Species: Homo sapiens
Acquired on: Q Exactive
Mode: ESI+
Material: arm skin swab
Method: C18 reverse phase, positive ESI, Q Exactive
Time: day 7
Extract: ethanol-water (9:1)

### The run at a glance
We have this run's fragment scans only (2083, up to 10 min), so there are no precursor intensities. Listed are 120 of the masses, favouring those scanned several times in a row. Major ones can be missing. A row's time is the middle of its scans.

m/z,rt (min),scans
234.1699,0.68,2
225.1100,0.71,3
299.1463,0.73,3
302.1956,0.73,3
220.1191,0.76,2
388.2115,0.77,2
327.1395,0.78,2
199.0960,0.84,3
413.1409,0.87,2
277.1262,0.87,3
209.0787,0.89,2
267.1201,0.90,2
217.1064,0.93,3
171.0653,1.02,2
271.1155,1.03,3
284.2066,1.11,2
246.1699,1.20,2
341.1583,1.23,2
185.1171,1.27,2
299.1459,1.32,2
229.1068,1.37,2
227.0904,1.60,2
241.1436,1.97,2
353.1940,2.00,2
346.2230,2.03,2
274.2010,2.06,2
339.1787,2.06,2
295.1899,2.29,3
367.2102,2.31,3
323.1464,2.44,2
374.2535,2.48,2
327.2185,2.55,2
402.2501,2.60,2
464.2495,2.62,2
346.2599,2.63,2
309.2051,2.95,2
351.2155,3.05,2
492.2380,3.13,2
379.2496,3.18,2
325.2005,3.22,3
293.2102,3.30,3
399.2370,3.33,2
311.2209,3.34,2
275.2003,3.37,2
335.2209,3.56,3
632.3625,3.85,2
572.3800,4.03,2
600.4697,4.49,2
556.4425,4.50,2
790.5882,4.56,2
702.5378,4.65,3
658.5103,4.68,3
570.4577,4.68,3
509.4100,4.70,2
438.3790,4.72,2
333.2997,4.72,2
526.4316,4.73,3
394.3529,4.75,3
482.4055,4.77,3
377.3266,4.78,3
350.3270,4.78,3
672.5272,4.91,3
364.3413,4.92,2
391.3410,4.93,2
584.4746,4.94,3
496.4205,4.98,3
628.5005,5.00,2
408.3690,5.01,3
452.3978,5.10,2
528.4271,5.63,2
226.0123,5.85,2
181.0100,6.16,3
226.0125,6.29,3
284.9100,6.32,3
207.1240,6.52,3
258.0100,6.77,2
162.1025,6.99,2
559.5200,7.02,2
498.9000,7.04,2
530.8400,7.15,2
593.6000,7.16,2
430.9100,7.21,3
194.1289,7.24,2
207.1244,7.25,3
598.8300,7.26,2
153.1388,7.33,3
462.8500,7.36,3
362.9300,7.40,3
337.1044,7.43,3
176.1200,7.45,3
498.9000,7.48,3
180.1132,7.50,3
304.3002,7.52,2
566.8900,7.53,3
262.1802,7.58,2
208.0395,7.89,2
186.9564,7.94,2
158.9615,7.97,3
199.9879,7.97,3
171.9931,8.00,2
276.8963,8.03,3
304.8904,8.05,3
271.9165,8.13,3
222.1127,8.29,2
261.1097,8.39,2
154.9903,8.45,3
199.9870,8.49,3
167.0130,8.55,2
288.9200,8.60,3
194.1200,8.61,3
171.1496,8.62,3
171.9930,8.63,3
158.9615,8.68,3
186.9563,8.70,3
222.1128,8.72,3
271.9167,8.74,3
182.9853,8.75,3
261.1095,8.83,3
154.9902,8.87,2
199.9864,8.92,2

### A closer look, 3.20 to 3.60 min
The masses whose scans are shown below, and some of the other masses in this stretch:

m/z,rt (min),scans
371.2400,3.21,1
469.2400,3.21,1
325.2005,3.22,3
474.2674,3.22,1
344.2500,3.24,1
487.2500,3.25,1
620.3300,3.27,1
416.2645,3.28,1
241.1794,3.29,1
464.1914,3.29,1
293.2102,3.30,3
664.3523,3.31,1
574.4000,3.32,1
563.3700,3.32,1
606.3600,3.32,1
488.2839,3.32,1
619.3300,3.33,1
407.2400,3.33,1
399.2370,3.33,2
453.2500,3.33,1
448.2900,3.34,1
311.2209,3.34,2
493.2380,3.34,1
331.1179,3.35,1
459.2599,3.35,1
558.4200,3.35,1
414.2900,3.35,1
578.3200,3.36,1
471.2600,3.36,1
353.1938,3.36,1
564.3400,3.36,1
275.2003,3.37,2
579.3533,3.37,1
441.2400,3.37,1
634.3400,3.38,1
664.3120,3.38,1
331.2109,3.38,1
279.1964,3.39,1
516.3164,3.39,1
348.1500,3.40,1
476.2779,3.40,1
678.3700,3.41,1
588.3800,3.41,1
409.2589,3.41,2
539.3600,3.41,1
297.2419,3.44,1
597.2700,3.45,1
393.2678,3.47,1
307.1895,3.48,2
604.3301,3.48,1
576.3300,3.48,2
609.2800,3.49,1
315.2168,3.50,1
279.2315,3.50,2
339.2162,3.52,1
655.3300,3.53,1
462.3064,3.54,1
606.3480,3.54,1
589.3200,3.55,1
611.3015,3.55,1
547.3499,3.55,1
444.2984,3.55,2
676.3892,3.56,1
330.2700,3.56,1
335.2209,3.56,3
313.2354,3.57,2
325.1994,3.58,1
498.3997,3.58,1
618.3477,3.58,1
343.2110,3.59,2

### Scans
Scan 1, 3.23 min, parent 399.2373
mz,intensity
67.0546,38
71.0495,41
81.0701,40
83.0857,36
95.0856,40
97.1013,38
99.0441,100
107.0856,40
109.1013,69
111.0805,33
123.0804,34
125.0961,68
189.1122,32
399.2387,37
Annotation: Ion formula probably C21H35O7+. (p = 0.74).
Peak formulas, by exact mass: m/z 67.0546 C5H7+ | m/z 71.0495 C4H7O+ | m/z 81.0701 C6H9+ | m/z 83.0857 C6H11+ | m/z 95.0856 C7H11+ | m/z 97.1013 C7H13+ | m/z 99.0441 C5H7O2+ | m/z 107.0856 C8H11+ | m/z 109.1013 C8H13+ | m/z 111.0805 C7H11O+ | m/z 189.1122 C9H17O4+ | m/z 399.2387 C21H35O7+ (precursor)

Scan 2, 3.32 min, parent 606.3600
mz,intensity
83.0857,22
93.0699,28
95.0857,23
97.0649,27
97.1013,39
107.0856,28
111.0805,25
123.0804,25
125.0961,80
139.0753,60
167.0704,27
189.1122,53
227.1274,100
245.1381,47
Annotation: Small ions: 107.0856 C8H11+, 97.1013 C7H13+, 95.0857 C7H11+, 93.0699 C7H9+, 83.0857 C6H11+. Formula candidates: C33H52NO9+, score 0.09.

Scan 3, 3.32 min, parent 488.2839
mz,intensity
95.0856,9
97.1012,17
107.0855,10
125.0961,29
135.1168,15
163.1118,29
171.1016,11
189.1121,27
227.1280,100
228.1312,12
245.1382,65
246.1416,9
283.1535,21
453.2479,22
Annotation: Ion formula probably C24H42NO9+. Another ion of the same compound would help confirm this. (p = 0.68).
Peak formulas, by exact mass: m/z 95.0856 C7H11+ | m/z 97.1012 C7H13+ | m/z 107.0855 C8H11+ | m/z 135.1168 C10H15+ | m/z 163.1118 C11H15O+ | m/z 171.1016 C9H15O3+ | m/z 189.1121 C9H17O4+ | m/z 227.1280 C12H19O4+ | m/z 245.1382 C12H21O5+ | m/z 283.1535 C15H23O5+ | m/z 453.2479 C24H37O8+

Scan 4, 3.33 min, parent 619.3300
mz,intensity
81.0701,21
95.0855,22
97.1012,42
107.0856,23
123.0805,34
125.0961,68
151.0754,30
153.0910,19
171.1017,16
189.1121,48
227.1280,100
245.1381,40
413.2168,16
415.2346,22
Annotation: Ion C30H51O13+, likely [M+H]+ of C30H50O13; structure open. This scan alone may not settle the call. (p = 0.71).
Peak formulas, by exact mass: m/z 81.0701 C6H9+ | m/z 95.0855 C7H11+ | m/z 97.1012 C7H13+ | m/z 107.0856 C8H11+ | m/z 151.0754 C9H11O2+ | m/z 153.0910 C9H13O2+ | m/z 171.1017 C9H15O3+ | m/z 189.1121 C9H17O4+ | m/z 227.1280 C12H19O4+ | m/z 245.1381 C12H21O5+ | m/z 413.2168 C21H33O8+ | m/z 415.2346 C21H35O8+

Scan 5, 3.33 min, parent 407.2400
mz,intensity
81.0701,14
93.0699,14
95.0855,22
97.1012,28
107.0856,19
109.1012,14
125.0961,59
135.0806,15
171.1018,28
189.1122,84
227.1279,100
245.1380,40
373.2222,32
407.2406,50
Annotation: Small ions: 109.1012 C8H13+, 107.0856 C8H11+, 97.1012 C7H13+, 95.0855 C7H11+, 93.0699 C7H9+, 81.0701 C6H9+. Formula candidates: C23H35O6+, score 0.23.

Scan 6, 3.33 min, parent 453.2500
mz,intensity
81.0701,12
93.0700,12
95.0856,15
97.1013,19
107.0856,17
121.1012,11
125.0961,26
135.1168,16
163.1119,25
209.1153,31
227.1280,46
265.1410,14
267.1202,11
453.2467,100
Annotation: Ion formula probably C24H37O8+. Another ion of the same compound would help confirm this. (p = 0.83).
Peak formulas, by exact mass: m/z 81.0701 C6H9+ | m/z 93.0700 C7H9+ | m/z 95.0856 C7H11+ | m/z 97.1013 C7H13+ | m/z 107.0856 C8H11+ | m/z 135.1168 C10H15+ | m/z 163.1119 C11H15O+ | m/z 227.1280 C12H19O4+ | m/z 453.2467 C24H37O8+ (precursor)

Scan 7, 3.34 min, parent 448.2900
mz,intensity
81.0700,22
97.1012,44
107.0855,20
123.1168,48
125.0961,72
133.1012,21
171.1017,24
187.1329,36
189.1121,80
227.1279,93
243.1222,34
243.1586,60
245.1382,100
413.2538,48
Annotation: Ion formula probably C22H42NO8+.
Peak formulas, by exact mass: m/z 81.0700 C6H9+ | m/z 97.1012 C7H13+ | m/z 107.0855 C8H11+ | m/z 123.1168 C9H15+ | m/z 133.1012 C10H13+ | m/z 171.1017 C9H15O3+ | m/z 187.1329 C10H19O3+ | m/z 189.1121 C9H17O4+ | m/z 227.1279 C12H19O4+ | m/z 243.1222 C12H19O5+ | m/z 243.1586 C13H23O4+ | m/z 245.1382 C12H21O5+ | m/z 413.2538 C22H37O7+

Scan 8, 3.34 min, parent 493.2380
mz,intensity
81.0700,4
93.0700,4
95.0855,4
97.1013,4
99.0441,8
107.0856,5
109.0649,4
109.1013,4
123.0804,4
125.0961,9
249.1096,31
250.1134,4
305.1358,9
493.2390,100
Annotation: Ion C24H38NaO9+, likely [M+Na]+ of C24H38O9; structure open. (p = 0.84).
Peak formulas, by exact mass: m/z 81.0700 C6H9+ | m/z 93.0700 C7H9+ | m/z 95.0855 C7H11+ | m/z 97.1013 C7H13+ | m/z 99.0441 C5H7O2+ | m/z 107.0856 C8H11+ | m/z 109.0649 C7H9O+ | m/z 109.1013 C8H13+ | m/z 249.1096 C12H18NaO4+ | m/z 305.1358 C15H22NaO5+ | m/z 493.2390 C24H38NaO9+ (precursor)

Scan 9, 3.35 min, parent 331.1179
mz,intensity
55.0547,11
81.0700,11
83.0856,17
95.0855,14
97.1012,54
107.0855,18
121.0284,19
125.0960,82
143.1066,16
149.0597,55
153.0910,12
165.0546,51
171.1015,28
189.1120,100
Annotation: Ion C18H19O6+, likely [M+H]+ of C18H18O6; structure open. (p = 0.82).
Peak formulas, by exact mass: m/z 55.0547 C4H7+ | m/z 81.0700 C6H9+ | m/z 83.0856 C6H11+ | m/z 95.0855 C7H11+ | m/z 97.1012 C7H13+ | m/z 107.0855 C8H11+ | m/z 121.0284 C7H5O2+ | m/z 149.0597 C9H9O2+ | m/z 153.0910 C9H13O2+ | m/z 165.0546 C9H9O3+

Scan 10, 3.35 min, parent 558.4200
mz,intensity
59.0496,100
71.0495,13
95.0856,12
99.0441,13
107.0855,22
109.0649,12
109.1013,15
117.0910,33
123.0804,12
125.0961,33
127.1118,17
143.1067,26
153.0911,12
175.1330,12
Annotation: Likely PPG (9), CC(O)COC(C)COC(C)COC(C)COC(C)COC(C)COC(C)COC(C)COC(C)CO (C27H56O10, [M+NH4]+). (p = 0.88). Likely class: Organooxygen compounds.
Candidates for C27H56O10 [M+NH4]+, with the chance of each: PPG (9), CC(O)COC(C)COC(C)COC(C)COC(C)COC(C)COC(C)COC(C)COC(C)CO, p=88% | other, p=12%
Peak formulas, by exact mass: m/z 59.0496 C3H7O+ | m/z 71.0495 C4H7O+ | m/z 95.0856 C7H11+ | m/z 99.0441 C5H7O2+ | m/z 107.0855 C8H11+ | m/z 109.0649 C7H9O+ | m/z 109.1013 C8H13+ | m/z 117.0910 C6H13O2+ | m/z 127.1118 C8H15O+ | m/z 143.1067 C8H15O2+ | m/z 153.0911 C9H13O2+ | m/z 175.1330 C9H19O3+

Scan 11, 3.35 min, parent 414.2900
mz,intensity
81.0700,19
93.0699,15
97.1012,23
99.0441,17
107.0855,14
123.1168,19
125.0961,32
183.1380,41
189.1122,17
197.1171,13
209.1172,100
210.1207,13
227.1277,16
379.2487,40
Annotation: Small ions: 123.1168 C9H15+, 107.0855 C8H11+, 97.1012 C7H13+, 93.0699 C7H9+, 81.0700 C6H9+.

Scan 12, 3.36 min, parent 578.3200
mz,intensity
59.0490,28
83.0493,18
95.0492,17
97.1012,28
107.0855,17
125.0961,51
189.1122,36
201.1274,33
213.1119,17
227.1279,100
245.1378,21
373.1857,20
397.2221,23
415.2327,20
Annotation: Ion formula probably C27H48NO12+.
Peak formulas, by exact mass: m/z 59.0490 C3H7O+ | m/z 83.0493 C5H7O+ | m/z 95.0492 C6H7O+ | m/z 97.1012 C7H13+ | m/z 107.0855 C8H11+ | m/z 189.1122 C9H17O4+ | m/z 201.1274 C14H17O+ | m/z 213.1119 C11H17O4+ | m/z 227.1279 C12H19O4+ | m/z 245.1378 C12H21O5+ | m/z 373.1857 C18H29O8+ | m/z 397.2221 C21H33O7+ | m/z 415.2327 C21H35O8+

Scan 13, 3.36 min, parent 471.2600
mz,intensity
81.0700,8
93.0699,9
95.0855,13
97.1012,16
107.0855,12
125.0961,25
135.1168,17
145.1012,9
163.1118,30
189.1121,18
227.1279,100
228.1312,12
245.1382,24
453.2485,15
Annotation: Ion C24H39O9+, likely [M+H]+ of C24H38O9; structure open. (p = 0.83).
Peak formulas, by exact mass: m/z 81.0700 C6H9+ | m/z 93.0699 C7H9+ | m/z 95.0855 C7H11+ | m/z 97.1012 C7H13+ | m/z 107.0855 C8H11+ | m/z 135.1168 C10H15+ | m/z 145.1012 C11H13+ | m/z 163.1118 C11H15O+ | m/z 189.1121 C9H17O4+ | m/z 227.1279 C12H19O4+ | m/z 245.1382 C12H21O5+ | m/z 453.2485 C24H37O8+

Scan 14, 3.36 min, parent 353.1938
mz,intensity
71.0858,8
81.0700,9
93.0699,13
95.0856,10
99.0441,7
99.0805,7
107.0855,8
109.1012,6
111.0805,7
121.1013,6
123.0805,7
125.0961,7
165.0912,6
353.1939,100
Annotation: Composition C19H29O6+; not identified further. This scan alone may not settle the call. (p = 0.91).
Peak formulas, by exact mass: m/z 71.0858 C5H11+ | m/z 81.0700 C6H9+ | m/z 93.0699 C7H9+ | m/z 95.0856 C7H11+ | m/z 99.0441 C5H7O2+ | m/z 99.0805 C6H11O+ | m/z 107.0855 C8H11+ | m/z 109.1012 C8H13+ | m/z 111.0805 C7H11O+ | m/z 165.0912 C10H13O2+ | m/z 353.1939 C19H29O6+ (precursor)

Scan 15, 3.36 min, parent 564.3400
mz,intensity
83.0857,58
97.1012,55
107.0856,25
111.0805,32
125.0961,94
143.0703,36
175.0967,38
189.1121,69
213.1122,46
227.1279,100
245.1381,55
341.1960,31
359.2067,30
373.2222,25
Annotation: Ion formula probably C27H50NO11+.
Peak formulas, by exact mass: m/z 83.0857 C6H11+ | m/z 97.1012 C7H13+ | m/z 107.0856 C8H11+ | m/z 111.0805 C7H11O+ | m/z 143.0703 C7H11O3+ | m/z 175.0967 C8H15O4+ | m/z 189.1121 C9H17O4+ | m/z 213.1122 C11H17O4+ | m/z 227.1279 C12H19O4+ | m/z 245.1381 C12H21O5+ | m/z 341.1960 C18H29O6+ | m/z 359.2067 C18H31O7+ | m/z 373.2222 C19H33O7+

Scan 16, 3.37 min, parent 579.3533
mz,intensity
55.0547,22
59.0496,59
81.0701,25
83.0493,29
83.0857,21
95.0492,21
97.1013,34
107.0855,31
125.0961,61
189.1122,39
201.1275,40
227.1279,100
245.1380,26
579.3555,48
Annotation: Comes out with scan 10, and together they fit one molecule, C27H56O10, as [M+NH4]+ there and [M+K]+ here. Going by this scan only: Small ions: 107.0855 C8H11+, 97.1013 C7H13+, 83.0857 C6H11+, 81.0701 C6H9+, 59.0496 C3H7O+, 55.0547 C4H7+. Formula candidates: C32H51O9+, score 0.31.

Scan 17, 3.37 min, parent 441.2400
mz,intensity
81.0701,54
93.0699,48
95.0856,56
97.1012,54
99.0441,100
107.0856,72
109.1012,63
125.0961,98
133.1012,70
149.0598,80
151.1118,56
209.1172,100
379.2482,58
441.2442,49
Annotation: Ion formula probably C25H38KO4+. (p = 0.63).
Peak formulas, by exact mass: m/z 81.0701 C6H9+ | m/z 93.0699 C7H9+ | m/z 95.0856 C7H11+ | m/z 97.1012 C7H13+ | m/z 99.0441 C5H7O2+ | m/z 107.0856 C8H11+ | m/z 109.1012 C8H13+ | m/z 133.1012 C10H13+ | m/z 149.0598 C9H9O2+ | m/z 151.1118 C10H15O+ | m/z 209.1172 C12H17O3+ | m/z 441.2442 C25H38KO4+ (precursor)

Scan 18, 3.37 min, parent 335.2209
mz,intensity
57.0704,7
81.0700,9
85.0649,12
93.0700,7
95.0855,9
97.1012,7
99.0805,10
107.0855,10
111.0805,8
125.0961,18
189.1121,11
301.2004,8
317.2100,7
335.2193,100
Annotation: Ion C18H32NaO4+, likely [M+Na]+ of C18H32O4; structure open. (p = 0.74).
Peak formulas, by exact mass: m/z 57.0704 C4H9+ | m/z 81.0700 C6H9+ | m/z 85.0649 C5H9O+ | m/z 93.0700 C7H9+ | m/z 95.0855 C7H11+ | m/z 97.1012 C7H13+ | m/z 99.0805 C6H11O+ | m/z 107.0855 C8H11+ | m/z 111.0805 C7H11O+ | m/z 189.1121 C9H17O4+ | m/z 317.2100 C18H30NaO3+ | m/z 335.2193 C18H32NaO4+ (precursor)

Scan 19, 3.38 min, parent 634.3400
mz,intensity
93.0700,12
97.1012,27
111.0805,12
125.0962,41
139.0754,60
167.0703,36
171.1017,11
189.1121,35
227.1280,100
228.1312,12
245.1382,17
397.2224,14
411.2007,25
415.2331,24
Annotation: Ion formula probably C30H52NO13+. (p = 0.69).
Peak formulas, by exact mass: m/z 93.0700 C7H9+ | m/z 97.1012 C7H13+ | m/z 111.0805 C7H11O+ | m/z 139.0754 C8H11O2+ | m/z 167.0703 C9H11O3+ | m/z 171.1017 C9H15O3+ | m/z 189.1121 C9H17O4+ | m/z 227.1280 C12H19O4+ | m/z 245.1382 C12H21O5+ | m/z 397.2224 C21H33O7+ | m/z 411.2007 C21H31O8+ | m/z 415.2331 C21H35O8+

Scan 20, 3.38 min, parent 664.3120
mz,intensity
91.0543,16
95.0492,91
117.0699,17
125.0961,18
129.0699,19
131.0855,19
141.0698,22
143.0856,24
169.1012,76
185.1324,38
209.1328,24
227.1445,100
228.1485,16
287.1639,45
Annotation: Ion C30H50NO15+, likely [M+NH4]+ of C30H46O15; structure open. This scan alone may not settle the call. (p = 0.71).
Peak formulas, by exact mass: m/z 91.0543 C7H7+ | m/z 95.0492 C6H7O+ | m/z 117.0699 C9H9+ | m/z 129.0699 C10H9+ | m/z 131.0855 C10H11+ | m/z 141.0698 C11H9+ | m/z 143.0856 C11H11+ | m/z 169.1012 C13H13+ | m/z 185.1324 C14H17+ | m/z 209.1328 C16H17+ | m/z 227.1445 C16H19O+ | m/z 287.1639 C18H23O3+

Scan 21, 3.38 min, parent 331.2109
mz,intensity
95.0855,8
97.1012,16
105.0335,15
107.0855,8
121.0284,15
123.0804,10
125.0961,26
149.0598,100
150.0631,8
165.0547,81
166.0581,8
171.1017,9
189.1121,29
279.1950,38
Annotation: Ion C17H31O6+, likely [M+H]+ of C17H30O6; structure open. (p = 0.74).
Peak formulas, by exact mass: m/z 95.0855 C7H11+ | m/z 97.1012 C7H13+ | m/z 105.0335 C7H5O+ | m/z 107.0855 C8H11+ | m/z 121.0284 C7H5O2+ | m/z 149.0598 C9H9O2+ | m/z 165.0547 C9H9O3+ | m/z 171.1017 C9H15O3+ | m/z 189.1121 C9H17O4+

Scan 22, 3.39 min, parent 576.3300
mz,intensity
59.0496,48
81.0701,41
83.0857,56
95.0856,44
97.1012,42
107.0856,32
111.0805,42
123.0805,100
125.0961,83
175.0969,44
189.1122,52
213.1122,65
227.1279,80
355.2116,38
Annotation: Small ions: 107.0856 C8H11+, 97.1012 C7H13+, 95.0856 C7H11+, 83.0857 C6H11+, 81.0701 C6H9+, 59.0496 C3H7O+. Formula candidates: C28H51NO9P+, score 0.30; C35H46NO6+, score 0.11.

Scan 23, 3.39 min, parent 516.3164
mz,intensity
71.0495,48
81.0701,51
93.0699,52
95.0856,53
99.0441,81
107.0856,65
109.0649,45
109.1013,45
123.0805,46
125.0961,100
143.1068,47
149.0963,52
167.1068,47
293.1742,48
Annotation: Ion formula probably C26H46NO9+. (p = 0.51).
Candidates for C26H42O9 [M+NH4]+, with the chance of each: Pseudomonic acid D, CC(=CC(=O)OCCCCC=CCCC(=O)O)CC1OCC(CC2OC2C(C)C(C)O)C(O)C1O, p=43% | other, p=57%
Peak formulas, by exact mass: m/z 71.0495 C4H7O+ | m/z 81.0701 C6H9+ | m/z 93.0699 C7H9+ | m/z 95.0856 C7H11+ | m/z 99.0441 C5H7O2+ | m/z 107.0856 C8H11+ | m/z 109.0649 C7H9O+ | m/z 109.1013 C8H13+ | m/z 143.1068 C8H15O2+ | m/z 149.0963 C10H13O+ | m/z 167.1068 C10H15O2+ | m/z 293.1742 C17H25O4+

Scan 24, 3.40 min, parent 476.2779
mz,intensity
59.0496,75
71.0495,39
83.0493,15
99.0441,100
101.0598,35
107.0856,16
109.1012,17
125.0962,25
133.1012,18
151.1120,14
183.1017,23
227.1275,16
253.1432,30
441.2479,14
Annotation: Small ions: 133.1012 C10H13+, 109.1012 C8H13+, 107.0856 C8H11+, 59.0496 C3H7O+. Formula candidates: C23H43NO7P+, score 0.36; C30H38NO4+, score 0.23.

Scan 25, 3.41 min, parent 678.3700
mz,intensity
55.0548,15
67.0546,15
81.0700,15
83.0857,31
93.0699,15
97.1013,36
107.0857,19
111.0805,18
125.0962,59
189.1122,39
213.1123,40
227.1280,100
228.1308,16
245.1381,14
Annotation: Small ions: 107.0857 C8H11+, 97.1013 C7H13+, 93.0699 C7H9+, 83.0857 C6H11+, 81.0700 C6H9+, 67.0546 C5H7+, 55.0548 C4H7+. Formula candidates: C32H56NO14+, score 0.30.

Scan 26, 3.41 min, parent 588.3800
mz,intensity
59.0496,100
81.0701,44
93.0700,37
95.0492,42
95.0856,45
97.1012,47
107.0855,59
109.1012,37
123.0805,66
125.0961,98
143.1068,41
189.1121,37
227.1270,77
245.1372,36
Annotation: Small ions: 109.1012 C8H13+, 107.0855 C8H11+, 97.1012 C7H13+, 95.0856 C7H11+, 93.0700 C7H9+, 81.0701 C6H9+, 59.0496 C3H7O+. Formula candidates: C34H55NO5P+, score 0.12.

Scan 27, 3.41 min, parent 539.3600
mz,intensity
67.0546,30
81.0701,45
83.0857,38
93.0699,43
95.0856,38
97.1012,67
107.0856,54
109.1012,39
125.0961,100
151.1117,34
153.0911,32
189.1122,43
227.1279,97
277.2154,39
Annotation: Ion formula probably C30H51O8+. (p = 0.88).
Peak formulas, by exact mass: m/z 67.0546 C5H7+ | m/z 81.0701 C6H9+ | m/z 83.0857 C6H11+ | m/z 93.0699 C7H9+ | m/z 95.0856 C7H11+ | m/z 97.1012 C7H13+ | m/z 107.0856 C8H11+ | m/z 109.1012 C8H13+ | m/z 151.1117 C10H15O+ | m/z 153.0911 C9H13O2+ | m/z 189.1122 C9H17O4+ | m/z 227.1279 C12H19O4+ | m/z 277.2154 C18H29O2+

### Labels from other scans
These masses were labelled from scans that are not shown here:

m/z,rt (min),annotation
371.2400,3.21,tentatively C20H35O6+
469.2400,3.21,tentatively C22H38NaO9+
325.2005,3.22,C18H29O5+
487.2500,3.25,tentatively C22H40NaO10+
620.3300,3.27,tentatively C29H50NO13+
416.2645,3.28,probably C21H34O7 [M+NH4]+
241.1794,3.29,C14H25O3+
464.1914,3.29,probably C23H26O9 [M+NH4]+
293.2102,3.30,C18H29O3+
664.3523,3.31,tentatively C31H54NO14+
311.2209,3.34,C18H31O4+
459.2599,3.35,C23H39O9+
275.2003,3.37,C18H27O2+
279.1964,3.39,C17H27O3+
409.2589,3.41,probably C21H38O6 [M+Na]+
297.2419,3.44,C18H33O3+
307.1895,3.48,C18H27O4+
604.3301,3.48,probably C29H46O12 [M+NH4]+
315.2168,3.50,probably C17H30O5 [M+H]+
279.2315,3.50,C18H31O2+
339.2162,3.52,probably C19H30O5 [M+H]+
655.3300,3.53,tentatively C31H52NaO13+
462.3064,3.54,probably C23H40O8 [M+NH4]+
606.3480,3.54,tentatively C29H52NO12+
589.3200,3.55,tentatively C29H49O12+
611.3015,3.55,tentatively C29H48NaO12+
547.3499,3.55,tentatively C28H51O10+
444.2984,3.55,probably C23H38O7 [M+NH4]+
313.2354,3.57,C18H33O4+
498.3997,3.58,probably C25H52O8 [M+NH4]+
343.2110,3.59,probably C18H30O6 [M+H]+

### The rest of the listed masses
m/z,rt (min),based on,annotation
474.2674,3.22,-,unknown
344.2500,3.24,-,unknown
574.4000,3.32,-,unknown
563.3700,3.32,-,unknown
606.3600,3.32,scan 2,unknown
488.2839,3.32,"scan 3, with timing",probably [M+NH4]+ of the molecule that gives 471.2600 (C24H38O9)
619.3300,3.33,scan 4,probably C30H50O13 [M+H]+
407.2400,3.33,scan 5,unknown
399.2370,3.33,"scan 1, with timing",probably [M+H]+ of the molecule that gives 416.2645 (C21H34O7)
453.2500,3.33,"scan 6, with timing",probably [M+H-H2O]+ of the molecule that gives 471.2600 (C24H38O9)
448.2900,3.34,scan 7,tentatively C22H42NO8+
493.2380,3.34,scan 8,probably C24H38O9 [M+Na]+
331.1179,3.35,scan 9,probably C18H18O6 [M+H]+
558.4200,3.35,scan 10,"likely PPG (9), C27H56O10 [M+NH4]+, usually a lab contaminant"
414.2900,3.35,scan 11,unknown
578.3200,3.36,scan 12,tentatively C27H48NO12+
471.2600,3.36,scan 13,probably C24H38O9 [M+H]+
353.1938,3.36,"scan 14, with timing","probably C19H29O6+, though it may just be [M+Na]+ of the molecule that gives 331.2109 (C17H30O6)"
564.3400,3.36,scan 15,tentatively C27H50NO11+
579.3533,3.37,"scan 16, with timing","probably [M+K]+ of the molecule that gives 558.4200 (likely PPG (9)), usually a lab contaminant"
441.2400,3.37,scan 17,tentatively C25H38KO4+
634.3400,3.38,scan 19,tentatively C30H52NO13+
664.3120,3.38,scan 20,probably C30H46O15 [M+NH4]+
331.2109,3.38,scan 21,probably C17H30O6 [M+H]+
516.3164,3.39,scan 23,tentatively C26H46NO9+
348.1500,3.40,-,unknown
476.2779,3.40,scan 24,unknown
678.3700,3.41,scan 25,unknown
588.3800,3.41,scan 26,unknown
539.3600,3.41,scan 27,tentatively C30H51O8+
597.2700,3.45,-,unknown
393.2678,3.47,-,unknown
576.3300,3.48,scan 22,unknown
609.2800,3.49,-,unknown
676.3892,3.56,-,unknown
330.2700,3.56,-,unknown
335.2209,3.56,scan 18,probably C18H32O4 [M+Na]+
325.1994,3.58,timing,probably [M+H-H2O]+ of the molecule that gives 343.2110 (C18H30O6)
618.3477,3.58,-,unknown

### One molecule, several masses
- At 3.28 min, 2 masses probably come from one molecule, C21H34O7: 416.2645 [M+NH4]+ and 399.2370 [M+H]+.
- At 3.35 min, 2 masses probably come from one molecule, likely PPG (9) (C27H56O10), usually a lab contaminant: 558.4200 [M+NH4]+ and 579.3533 [M+K]+.
- At 3.36 min, 3 masses probably come from one molecule, C24H38O9: 471.2600 [M+H]+, 488.2839 [M+NH4]+ and 453.2500 [M+H-H2O]+.
- At 3.59 min, 2 masses probably come from one molecule, C18H30O6: 343.2110 [M+H]+ and 325.1994 [M+H-H2O]+.